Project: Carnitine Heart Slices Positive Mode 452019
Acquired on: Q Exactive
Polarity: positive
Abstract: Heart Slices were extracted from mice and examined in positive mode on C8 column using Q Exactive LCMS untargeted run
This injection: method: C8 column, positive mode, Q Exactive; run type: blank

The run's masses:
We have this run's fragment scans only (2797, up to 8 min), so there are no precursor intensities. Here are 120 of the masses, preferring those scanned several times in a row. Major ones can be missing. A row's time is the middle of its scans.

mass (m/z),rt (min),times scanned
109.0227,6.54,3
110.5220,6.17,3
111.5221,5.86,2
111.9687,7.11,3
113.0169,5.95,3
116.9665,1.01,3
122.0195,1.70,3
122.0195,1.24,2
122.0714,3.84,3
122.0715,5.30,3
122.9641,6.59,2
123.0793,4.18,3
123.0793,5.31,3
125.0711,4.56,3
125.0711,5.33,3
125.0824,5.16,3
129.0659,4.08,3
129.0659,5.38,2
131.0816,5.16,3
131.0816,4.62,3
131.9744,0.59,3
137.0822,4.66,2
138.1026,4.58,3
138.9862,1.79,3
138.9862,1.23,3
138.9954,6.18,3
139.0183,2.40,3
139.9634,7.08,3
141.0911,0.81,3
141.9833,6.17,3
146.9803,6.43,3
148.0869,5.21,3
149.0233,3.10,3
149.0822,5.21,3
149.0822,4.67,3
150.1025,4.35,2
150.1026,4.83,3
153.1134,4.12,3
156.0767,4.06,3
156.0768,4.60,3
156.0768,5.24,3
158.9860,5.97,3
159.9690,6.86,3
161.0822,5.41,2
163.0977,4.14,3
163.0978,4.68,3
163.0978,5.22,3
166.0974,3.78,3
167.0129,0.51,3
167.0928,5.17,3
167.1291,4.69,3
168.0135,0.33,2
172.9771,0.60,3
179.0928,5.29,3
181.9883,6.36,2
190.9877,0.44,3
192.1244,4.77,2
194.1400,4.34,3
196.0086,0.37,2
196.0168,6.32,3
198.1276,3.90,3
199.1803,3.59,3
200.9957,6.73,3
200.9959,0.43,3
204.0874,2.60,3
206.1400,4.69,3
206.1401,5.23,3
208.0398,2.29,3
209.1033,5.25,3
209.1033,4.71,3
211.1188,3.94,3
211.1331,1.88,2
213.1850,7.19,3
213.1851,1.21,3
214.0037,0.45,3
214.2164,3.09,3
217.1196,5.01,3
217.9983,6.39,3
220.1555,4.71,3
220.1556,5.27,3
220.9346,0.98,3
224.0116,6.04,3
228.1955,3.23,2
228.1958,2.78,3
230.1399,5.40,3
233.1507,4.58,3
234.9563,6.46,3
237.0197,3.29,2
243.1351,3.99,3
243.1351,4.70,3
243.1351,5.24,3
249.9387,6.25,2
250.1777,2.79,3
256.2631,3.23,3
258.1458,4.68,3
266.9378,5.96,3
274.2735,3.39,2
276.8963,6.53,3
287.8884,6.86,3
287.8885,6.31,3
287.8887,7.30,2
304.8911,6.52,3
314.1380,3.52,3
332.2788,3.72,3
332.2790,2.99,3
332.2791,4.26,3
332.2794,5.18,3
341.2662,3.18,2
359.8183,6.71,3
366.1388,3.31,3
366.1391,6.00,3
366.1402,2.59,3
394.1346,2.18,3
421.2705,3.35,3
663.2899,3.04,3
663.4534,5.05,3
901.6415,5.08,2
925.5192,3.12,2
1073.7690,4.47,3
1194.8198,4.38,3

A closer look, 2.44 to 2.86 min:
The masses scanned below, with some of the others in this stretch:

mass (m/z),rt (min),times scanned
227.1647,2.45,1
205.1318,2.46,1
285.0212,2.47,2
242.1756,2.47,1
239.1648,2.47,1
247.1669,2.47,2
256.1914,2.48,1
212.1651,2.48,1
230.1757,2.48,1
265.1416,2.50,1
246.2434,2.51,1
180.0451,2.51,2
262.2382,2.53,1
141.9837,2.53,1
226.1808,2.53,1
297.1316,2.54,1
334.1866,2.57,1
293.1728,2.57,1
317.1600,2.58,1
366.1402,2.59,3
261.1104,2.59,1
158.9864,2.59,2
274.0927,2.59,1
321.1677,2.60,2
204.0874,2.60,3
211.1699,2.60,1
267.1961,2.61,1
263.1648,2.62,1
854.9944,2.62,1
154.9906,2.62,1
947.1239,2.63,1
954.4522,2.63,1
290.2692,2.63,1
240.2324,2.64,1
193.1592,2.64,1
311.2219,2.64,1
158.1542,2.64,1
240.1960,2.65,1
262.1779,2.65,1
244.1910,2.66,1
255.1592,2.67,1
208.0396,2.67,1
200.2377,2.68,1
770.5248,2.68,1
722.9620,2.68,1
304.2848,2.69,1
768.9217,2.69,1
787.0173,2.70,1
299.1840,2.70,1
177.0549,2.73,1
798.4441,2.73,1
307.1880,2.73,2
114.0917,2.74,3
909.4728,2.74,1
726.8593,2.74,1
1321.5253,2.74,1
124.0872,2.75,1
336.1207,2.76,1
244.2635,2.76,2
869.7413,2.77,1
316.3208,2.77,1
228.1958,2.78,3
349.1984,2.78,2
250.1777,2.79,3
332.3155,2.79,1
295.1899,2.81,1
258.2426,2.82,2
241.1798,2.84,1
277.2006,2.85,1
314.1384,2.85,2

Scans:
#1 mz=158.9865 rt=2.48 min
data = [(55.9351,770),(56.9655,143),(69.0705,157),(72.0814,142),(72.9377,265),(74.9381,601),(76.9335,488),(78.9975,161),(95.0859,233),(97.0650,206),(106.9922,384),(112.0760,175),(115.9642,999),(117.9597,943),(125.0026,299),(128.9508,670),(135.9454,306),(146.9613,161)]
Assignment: Reads as inorganic or metal-containing ion.

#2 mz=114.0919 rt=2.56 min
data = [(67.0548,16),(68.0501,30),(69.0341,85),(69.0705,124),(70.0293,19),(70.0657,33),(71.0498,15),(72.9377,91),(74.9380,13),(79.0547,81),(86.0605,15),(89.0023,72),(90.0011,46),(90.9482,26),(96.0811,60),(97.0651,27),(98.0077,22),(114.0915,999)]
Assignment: Likely formula C6H11NO ([M+H]+, ion C6H12NO+).
Structure candidates, most likely first:
- Caprolactam, OC1=NCCCCC1 as [M+H]+ (0.39)
- Aminocaproic acid, NCCCCCC(=O)O as [M+H-H2O]+ (0.15)
- something else (0.46)

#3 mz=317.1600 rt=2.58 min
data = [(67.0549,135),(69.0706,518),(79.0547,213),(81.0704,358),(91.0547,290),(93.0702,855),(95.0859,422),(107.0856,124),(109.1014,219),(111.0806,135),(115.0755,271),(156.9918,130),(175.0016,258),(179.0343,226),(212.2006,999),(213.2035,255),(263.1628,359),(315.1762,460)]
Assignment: Best ion formula, uncertain: C16H21N4O3+. The call may need more than this one scan.

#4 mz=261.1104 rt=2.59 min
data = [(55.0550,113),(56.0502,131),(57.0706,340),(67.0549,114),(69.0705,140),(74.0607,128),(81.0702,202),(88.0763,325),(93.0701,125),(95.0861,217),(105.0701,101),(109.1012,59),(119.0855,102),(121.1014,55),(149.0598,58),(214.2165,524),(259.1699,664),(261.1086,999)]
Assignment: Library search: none. Formula: undetermined. Small ions: 95.0861 C7H11+, 88.0763 C4H10NO+, 81.0702 C6H9+, 69.0705 C5H9+, 57.0706 C4H9+.

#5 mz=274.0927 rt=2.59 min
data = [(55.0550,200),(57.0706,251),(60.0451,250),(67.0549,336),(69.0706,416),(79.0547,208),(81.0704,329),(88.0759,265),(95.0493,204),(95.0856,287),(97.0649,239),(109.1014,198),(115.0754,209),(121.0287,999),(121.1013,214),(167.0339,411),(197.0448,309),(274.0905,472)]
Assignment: Assigned ions: 167.0339 C8H7O4+, 121.0287 C7H5O2+, 69.0706 C5H9+. Tentatively 5-N-Acetyl-2-deoxy-2,3-didehydro-neuraminic acid, CC(=O)NC1C(O)C=C(C(=O)O)OC1C(O)C(O)CO or a related isomer (C11H17NO8, [M+H-H2O]+).
Structure candidates for C11H17NO8 [M+H-H2O]+, most likely first:
- 5-N-Acetyl-2-deoxy-2,3-didehydro-neuraminic acid, CC(=O)NC1C(O)C=C(C(=O)O)OC1C(O)C(O)CO (0.43)
- CC(=O)NC1C2CC(O)(OC1C(O)C(O)CO)C(=O)O2 (0.06)
- something else (0.51)

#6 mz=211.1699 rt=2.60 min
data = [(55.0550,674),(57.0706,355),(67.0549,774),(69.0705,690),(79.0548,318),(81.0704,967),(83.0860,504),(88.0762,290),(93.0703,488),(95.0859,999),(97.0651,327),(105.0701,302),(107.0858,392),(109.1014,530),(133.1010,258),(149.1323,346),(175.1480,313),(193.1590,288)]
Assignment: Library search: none. Formula: undetermined. Mass differences fit H2O to 193.1590. Small ions: 95.0859 C7H11+, 81.0704 C6H9+, 69.0705 C5H9+, 67.0549 C5H7+, 55.0550 C4H7+.

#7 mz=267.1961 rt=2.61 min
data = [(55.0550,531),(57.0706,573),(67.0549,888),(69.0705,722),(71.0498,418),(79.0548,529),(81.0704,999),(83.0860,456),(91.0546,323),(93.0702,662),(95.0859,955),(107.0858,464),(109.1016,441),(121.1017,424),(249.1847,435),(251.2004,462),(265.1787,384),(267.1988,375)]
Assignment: Assigned ions: 95.0859 C7H11+, 81.0704 C6H9+, 69.0705 C5H9+, 67.0549 C5H7+. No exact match. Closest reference: FA 18:3;O ([M+H]+ 295.2268), shifted by -28.0313 (-C2H4). That gives C16H26O3 ([M+H]+). Most simply C2H4 fewer (chain two carbons shorter), position undetermined. The formula is firmer than the structure.

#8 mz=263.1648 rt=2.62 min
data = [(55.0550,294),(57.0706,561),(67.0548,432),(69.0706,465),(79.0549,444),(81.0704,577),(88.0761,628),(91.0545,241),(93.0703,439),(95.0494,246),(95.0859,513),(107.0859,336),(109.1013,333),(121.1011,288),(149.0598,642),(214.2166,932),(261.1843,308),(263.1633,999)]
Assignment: Fragments: 149.0598 C9H9O2+, 81.0704 C6H9+, 57.0706 C4H9+. Best ion formula, uncertain: C16H23O3+.

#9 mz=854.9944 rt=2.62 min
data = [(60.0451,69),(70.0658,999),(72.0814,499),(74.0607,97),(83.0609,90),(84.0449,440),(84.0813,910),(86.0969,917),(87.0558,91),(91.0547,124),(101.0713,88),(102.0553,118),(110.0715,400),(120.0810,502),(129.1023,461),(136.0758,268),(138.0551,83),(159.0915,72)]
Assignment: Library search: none. Formula: undetermined. Small ions: 120.0810 C8H10N+, 86.0969 C5H12N+, 84.0813 C5H10N+, 72.0814 C4H10N+, 70.0658 C4H8N+. Possible markers: 120.0810 (phenylalanine immonium), 86.0969 (leucine or isoleucine immonium), 84.0813 (lysine or pipecolate immonium).

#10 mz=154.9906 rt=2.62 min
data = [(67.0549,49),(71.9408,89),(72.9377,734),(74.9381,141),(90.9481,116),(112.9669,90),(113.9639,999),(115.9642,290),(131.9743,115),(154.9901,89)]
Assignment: Reads as inorganic or metal-containing ion.

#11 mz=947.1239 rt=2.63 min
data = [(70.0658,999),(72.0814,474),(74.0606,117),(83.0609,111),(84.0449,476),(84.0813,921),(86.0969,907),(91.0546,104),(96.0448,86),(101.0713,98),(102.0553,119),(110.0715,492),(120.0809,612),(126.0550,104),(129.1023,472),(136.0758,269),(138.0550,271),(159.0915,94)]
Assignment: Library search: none. Formula: undetermined. Small ions: 120.0809 C8H10N+, 110.0715 C5H8N3+, 86.0969 C5H12N+, 84.0813 C5H10N+, 70.0658 C4H8N+. Possible markers: 120.0809 (phenylalanine immonium), 110.0715 (histidine immonium), 86.0969 (leucine or isoleucine immonium).

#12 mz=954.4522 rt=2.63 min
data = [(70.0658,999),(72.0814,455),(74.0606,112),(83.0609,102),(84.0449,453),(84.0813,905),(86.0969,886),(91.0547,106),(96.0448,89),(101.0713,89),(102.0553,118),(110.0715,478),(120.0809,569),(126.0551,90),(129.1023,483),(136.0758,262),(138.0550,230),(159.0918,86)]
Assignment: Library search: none. Formula: undetermined. Small ions: 129.1023 C6H13N2O+, 120.0809 C8H10N+, 86.0969 C5H12N+, 84.0813 C5H10N+, 70.0658 C4H8N+. Possible markers: 120.0809 (phenylalanine immonium), 86.0969 (leucine or isoleucine immonium), 84.0813 (lysine or pipecolate immonium).

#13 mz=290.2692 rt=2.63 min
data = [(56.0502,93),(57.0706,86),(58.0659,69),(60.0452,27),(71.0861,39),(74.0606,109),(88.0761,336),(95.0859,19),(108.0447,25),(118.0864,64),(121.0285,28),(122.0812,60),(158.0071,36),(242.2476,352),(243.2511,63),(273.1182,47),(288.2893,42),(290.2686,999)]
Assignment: Fragments: 242.2476 C15H32NO+, 88.0761 C4H10NO+, 74.0606 C3H8NO+, 56.0502 C3H6N+. Ion formula C16H36NO3+; adduct and structure open. Class: Organonitrogen compounds.

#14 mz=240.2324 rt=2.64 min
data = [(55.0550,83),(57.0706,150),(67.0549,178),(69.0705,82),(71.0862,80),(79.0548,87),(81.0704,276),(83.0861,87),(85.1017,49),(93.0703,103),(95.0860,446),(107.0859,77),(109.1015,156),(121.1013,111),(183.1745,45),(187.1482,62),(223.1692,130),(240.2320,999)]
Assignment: Peaks explained: 95.0860 C7H11+, 81.0704 C6H9+. Ion formula C15H30NO+; adduct and structure open.

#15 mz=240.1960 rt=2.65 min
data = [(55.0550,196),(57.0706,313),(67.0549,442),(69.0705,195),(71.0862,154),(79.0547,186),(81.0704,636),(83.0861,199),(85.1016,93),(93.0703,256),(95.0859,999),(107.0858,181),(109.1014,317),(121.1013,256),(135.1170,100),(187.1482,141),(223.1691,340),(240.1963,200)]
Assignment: Peaks explained: 95.0859 C7H11+, 81.0704 C6H9+. Ion formula C14H26NO2+; adduct and structure open.

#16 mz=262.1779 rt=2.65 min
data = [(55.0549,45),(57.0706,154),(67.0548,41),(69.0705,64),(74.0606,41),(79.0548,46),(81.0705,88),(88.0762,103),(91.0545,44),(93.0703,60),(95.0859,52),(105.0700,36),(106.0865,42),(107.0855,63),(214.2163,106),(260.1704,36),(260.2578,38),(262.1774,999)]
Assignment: Ion formula C14H25NNaO2+; adduct and structure open. This ion alone may not settle the call.

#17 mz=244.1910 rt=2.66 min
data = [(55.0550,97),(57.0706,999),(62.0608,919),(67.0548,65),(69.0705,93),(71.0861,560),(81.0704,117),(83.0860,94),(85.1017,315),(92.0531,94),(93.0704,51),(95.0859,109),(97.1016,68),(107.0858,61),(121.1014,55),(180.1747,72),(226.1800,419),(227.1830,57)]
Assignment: Assigned product ions: 62.0608 C2H8NO+, 57.0706 C4H9+. Likely formula C13H25NO3 ([M+H]+, ion C13H26NO3+).

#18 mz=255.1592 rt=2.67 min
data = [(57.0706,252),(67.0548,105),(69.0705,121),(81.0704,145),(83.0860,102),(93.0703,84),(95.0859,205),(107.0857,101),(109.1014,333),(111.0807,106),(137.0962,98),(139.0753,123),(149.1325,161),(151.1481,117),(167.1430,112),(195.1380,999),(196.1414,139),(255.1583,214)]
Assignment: Ion formula C14H23O4+; adduct and structure open.

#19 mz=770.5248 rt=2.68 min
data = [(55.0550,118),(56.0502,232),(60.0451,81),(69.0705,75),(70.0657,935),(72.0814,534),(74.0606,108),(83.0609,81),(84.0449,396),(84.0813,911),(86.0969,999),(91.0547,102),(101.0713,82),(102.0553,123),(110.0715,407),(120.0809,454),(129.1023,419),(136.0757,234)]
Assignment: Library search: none. Formula: undetermined. Small ions: 120.0809 C8H10N+, 86.0969 C5H12N+, 84.0813 C5H10N+, 72.0814 C4H10N+, 70.0657 C4H8N+. Possible markers: 120.0809 (phenylalanine immonium), 86.0969 (leucine or isoleucine immonium), 84.0813 (lysine or pipecolate immonium).

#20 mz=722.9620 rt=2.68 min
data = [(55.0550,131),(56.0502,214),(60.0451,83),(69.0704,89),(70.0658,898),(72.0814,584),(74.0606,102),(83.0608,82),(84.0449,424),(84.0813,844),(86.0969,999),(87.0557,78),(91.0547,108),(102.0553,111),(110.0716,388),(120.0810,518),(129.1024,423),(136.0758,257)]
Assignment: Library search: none. Formula: undetermined. Small ions: 120.0810 C8H10N+, 86.0969 C5H12N+, 84.0813 C5H10N+, 72.0814 C4H10N+, 70.0658 C4H8N+. Possible markers: 120.0810 (phenylalanine immonium), 86.0969 (leucine or isoleucine immonium), 84.0813 (lysine or pipecolate immonium).

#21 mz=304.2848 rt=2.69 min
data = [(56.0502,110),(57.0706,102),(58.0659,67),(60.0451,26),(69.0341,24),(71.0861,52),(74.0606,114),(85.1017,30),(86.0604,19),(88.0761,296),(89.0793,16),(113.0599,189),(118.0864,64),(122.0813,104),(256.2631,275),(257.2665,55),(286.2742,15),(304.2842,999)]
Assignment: Assigned ions: 256.2631 C16H34NO+, 113.0599 C6H9O2+, 88.0761 C4H10NO+. Ion formula C17H38NO3+; adduct and structure open. Class: Organonitrogen compounds.

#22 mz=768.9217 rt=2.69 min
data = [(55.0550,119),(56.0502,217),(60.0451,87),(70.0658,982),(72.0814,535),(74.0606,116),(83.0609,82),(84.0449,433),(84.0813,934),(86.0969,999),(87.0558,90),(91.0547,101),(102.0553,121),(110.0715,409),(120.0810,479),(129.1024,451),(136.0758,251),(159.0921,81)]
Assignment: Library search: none. Formula: undetermined. Small ions: 120.0810 C8H10N+, 86.0969 C5H12N+, 84.0813 C5H10N+, 72.0814 C4H10N+, 70.0658 C4H8N+. Possible markers: 120.0810 (phenylalanine immonium), 86.0969 (leucine or isoleucine immonium), 84.0813 (lysine or pipecolate immonium).

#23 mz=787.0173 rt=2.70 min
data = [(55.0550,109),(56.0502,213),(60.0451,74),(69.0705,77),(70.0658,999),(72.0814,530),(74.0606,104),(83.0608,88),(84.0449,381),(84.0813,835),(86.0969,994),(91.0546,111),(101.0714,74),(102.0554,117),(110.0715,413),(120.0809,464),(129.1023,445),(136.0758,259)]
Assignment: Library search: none. Formula: undetermined. Small ions: 120.0809 C8H10N+, 86.0969 C5H12N+, 84.0813 C5H10N+, 72.0814 C4H10N+, 70.0658 C4H8N+. Possible markers: 120.0809 (phenylalanine immonium), 86.0969 (leucine or isoleucine immonium), 84.0813 (lysine or pipecolate immonium).

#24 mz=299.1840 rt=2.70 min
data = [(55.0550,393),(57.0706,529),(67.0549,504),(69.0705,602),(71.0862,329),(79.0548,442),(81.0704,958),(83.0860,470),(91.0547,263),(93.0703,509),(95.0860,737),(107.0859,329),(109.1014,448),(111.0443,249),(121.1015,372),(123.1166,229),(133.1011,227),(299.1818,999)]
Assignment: Assigned product ions: 95.0860 C7H11+, 81.0704 C6H9+, 69.0705 C5H9+. Level 3: related to the [M+H]+ ion of 1,5,9-trihydroxy-5,7,7-trimethyl-4,5a,6,8,8a,9-hexahydro-1H-azuleno[5,6-c]furan-3-one, CC1(C)CC2C(O)C3=C(CC(C)(O)C2C1)C(=O)OC3O, with +CH4 (+16.0313 Da). Likely C16H26O5, observed as [M+H]+. The formula is firmer than the structure.

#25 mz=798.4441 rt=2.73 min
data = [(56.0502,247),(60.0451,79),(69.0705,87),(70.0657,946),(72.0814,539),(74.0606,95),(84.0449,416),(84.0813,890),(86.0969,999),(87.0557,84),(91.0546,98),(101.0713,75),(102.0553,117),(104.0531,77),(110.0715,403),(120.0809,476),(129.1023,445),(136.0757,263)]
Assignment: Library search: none. Formula: undetermined. Small ions: 120.0809 C8H10N+, 86.0969 C5H12N+, 84.0813 C5H10N+, 72.0814 C4H10N+, 70.0657 C4H8N+. Possible markers: 120.0809 (phenylalanine immonium), 86.0969 (leucine or isoleucine immonium), 84.0813 (lysine or pipecolate immonium).

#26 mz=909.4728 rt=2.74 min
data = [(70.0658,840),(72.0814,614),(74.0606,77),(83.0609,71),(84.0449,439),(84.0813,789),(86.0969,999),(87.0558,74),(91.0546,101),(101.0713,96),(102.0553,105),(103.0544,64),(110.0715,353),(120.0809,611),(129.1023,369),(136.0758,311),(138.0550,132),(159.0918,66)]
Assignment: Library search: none. Formula: undetermined. Small ions: 120.0809 C8H10N+, 86.0969 C5H12N+, 84.0813 C5H10N+, 72.0814 C4H10N+, 70.0658 C4H8N+. Possible markers: 120.0809 (phenylalanine immonium), 86.0969 (leucine or isoleucine immonium), 84.0813 (lysine or pipecolate immonium).

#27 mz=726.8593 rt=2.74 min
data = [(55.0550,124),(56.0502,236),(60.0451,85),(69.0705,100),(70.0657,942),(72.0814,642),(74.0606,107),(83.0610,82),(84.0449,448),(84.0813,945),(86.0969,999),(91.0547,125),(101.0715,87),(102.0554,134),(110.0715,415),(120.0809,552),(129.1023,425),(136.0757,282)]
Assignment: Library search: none. Formula: undetermined. Small ions: 120.0809 C8H10N+, 86.0969 C5H12N+, 84.0813 C5H10N+, 72.0814 C4H10N+, 70.0657 C4H8N+. Possible markers: 120.0809 (phenylalanine immonium), 86.0969 (leucine or isoleucine immonium), 84.0813 (lysine or pipecolate immonium).

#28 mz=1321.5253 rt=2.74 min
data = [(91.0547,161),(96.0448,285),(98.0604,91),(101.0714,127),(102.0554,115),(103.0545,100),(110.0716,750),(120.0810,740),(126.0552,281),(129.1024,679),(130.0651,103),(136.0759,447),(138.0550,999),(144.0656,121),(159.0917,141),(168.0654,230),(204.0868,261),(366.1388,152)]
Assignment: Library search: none. Formula: undetermined. Small ions: 138.0550 C7H8NO2+, 136.0759 C8H10NO+, 129.1024 C6H13N2O+, 120.0810 C8H10N+, 110.0716 C5H8N3+. Possible markers: 136.0759 (tyrosine immonium), 120.0810 (phenylalanine immonium), 110.0716 (histidine immonium).

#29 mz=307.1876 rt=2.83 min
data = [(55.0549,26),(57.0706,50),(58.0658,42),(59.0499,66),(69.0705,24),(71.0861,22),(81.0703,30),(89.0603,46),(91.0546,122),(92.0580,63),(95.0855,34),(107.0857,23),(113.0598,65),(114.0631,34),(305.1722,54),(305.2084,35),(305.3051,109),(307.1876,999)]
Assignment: Likely formula C16H28O4 ([M+Na]+, ion C16H28NaO4+). This scan alone may not settle the call.

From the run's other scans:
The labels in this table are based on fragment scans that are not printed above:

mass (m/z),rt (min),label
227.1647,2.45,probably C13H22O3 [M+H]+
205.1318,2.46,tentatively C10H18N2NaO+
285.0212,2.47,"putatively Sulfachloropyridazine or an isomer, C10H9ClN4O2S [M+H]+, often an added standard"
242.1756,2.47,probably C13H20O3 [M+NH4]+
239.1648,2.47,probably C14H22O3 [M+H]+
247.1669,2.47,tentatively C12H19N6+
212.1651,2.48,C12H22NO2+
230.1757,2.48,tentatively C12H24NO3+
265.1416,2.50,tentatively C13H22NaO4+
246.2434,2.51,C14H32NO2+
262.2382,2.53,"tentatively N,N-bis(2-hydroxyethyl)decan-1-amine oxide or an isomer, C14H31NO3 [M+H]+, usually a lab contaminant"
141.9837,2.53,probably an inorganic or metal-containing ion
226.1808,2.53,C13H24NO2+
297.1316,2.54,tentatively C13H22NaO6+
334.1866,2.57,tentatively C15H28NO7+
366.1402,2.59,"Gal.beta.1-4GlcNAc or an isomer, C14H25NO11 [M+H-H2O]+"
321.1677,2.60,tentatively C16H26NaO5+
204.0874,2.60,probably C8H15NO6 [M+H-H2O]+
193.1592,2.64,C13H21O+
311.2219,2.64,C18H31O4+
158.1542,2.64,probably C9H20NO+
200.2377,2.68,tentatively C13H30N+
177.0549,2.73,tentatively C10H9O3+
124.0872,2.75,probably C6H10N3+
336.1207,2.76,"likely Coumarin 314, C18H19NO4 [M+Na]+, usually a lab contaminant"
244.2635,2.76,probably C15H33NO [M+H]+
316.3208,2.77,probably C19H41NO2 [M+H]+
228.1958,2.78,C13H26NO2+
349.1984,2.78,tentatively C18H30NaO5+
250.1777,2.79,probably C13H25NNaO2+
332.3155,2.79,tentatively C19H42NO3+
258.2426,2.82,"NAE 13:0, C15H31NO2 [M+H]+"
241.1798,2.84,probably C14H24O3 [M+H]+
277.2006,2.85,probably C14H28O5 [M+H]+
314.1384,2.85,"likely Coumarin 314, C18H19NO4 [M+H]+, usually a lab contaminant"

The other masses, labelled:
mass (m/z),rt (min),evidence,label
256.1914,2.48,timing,probably [M+NH4]+ of the molecule that gives 239.1648 (C14H22O3)
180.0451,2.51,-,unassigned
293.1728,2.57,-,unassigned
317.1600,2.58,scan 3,tentatively C16H21N4O3+
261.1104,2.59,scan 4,unassigned
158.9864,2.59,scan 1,probably an inorganic or metal-containing ion
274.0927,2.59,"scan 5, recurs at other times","tentatively 5-N-Acetyl-2-deoxy-2,3-didehydro-neuraminic acid or an isomer, C11H17NO8 [M+H-H2O]+ (perhaps background, or a peak's tail)"
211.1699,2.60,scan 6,unassigned
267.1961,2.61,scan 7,probably C16H26O3 [M+H]+
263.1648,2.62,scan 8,tentatively C16H23O3+
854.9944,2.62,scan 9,unassigned
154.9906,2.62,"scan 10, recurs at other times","probably an inorganic or metal-containing ion (perhaps background, or a peak's tail)"
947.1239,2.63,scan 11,unassigned
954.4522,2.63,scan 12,unassigned
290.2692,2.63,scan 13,C16H36NO3+
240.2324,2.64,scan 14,C15H30NO+
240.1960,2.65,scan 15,C14H26NO2+
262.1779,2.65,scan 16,probably C14H25NNaO2+
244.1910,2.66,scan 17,probably C13H25NO3 [M+H]+
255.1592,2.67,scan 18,C14H23O4+
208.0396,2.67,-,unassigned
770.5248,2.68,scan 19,unassigned
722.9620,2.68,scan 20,unassigned
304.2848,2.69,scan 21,C17H38NO3+
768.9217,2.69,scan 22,unassigned
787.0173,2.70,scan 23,unassigned
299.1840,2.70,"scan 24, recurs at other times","probably C16H26O5 [M+H]+ (perhaps background, or a peak's tail)"
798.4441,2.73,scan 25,unassigned
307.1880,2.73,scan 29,probably C16H28O4 [M+Na]+
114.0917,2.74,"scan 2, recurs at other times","probably C6H11NO [M+H]+ (perhaps background, or a peak's tail)"
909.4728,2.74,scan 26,unassigned
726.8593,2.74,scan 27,unassigned
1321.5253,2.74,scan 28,unassigned
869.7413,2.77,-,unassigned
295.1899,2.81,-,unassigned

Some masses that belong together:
- At 2.47 min, 2 masses probably come from one molecule, C14H22O3: 239.1648 [M+H]+ and 256.1914 [M+NH4]+.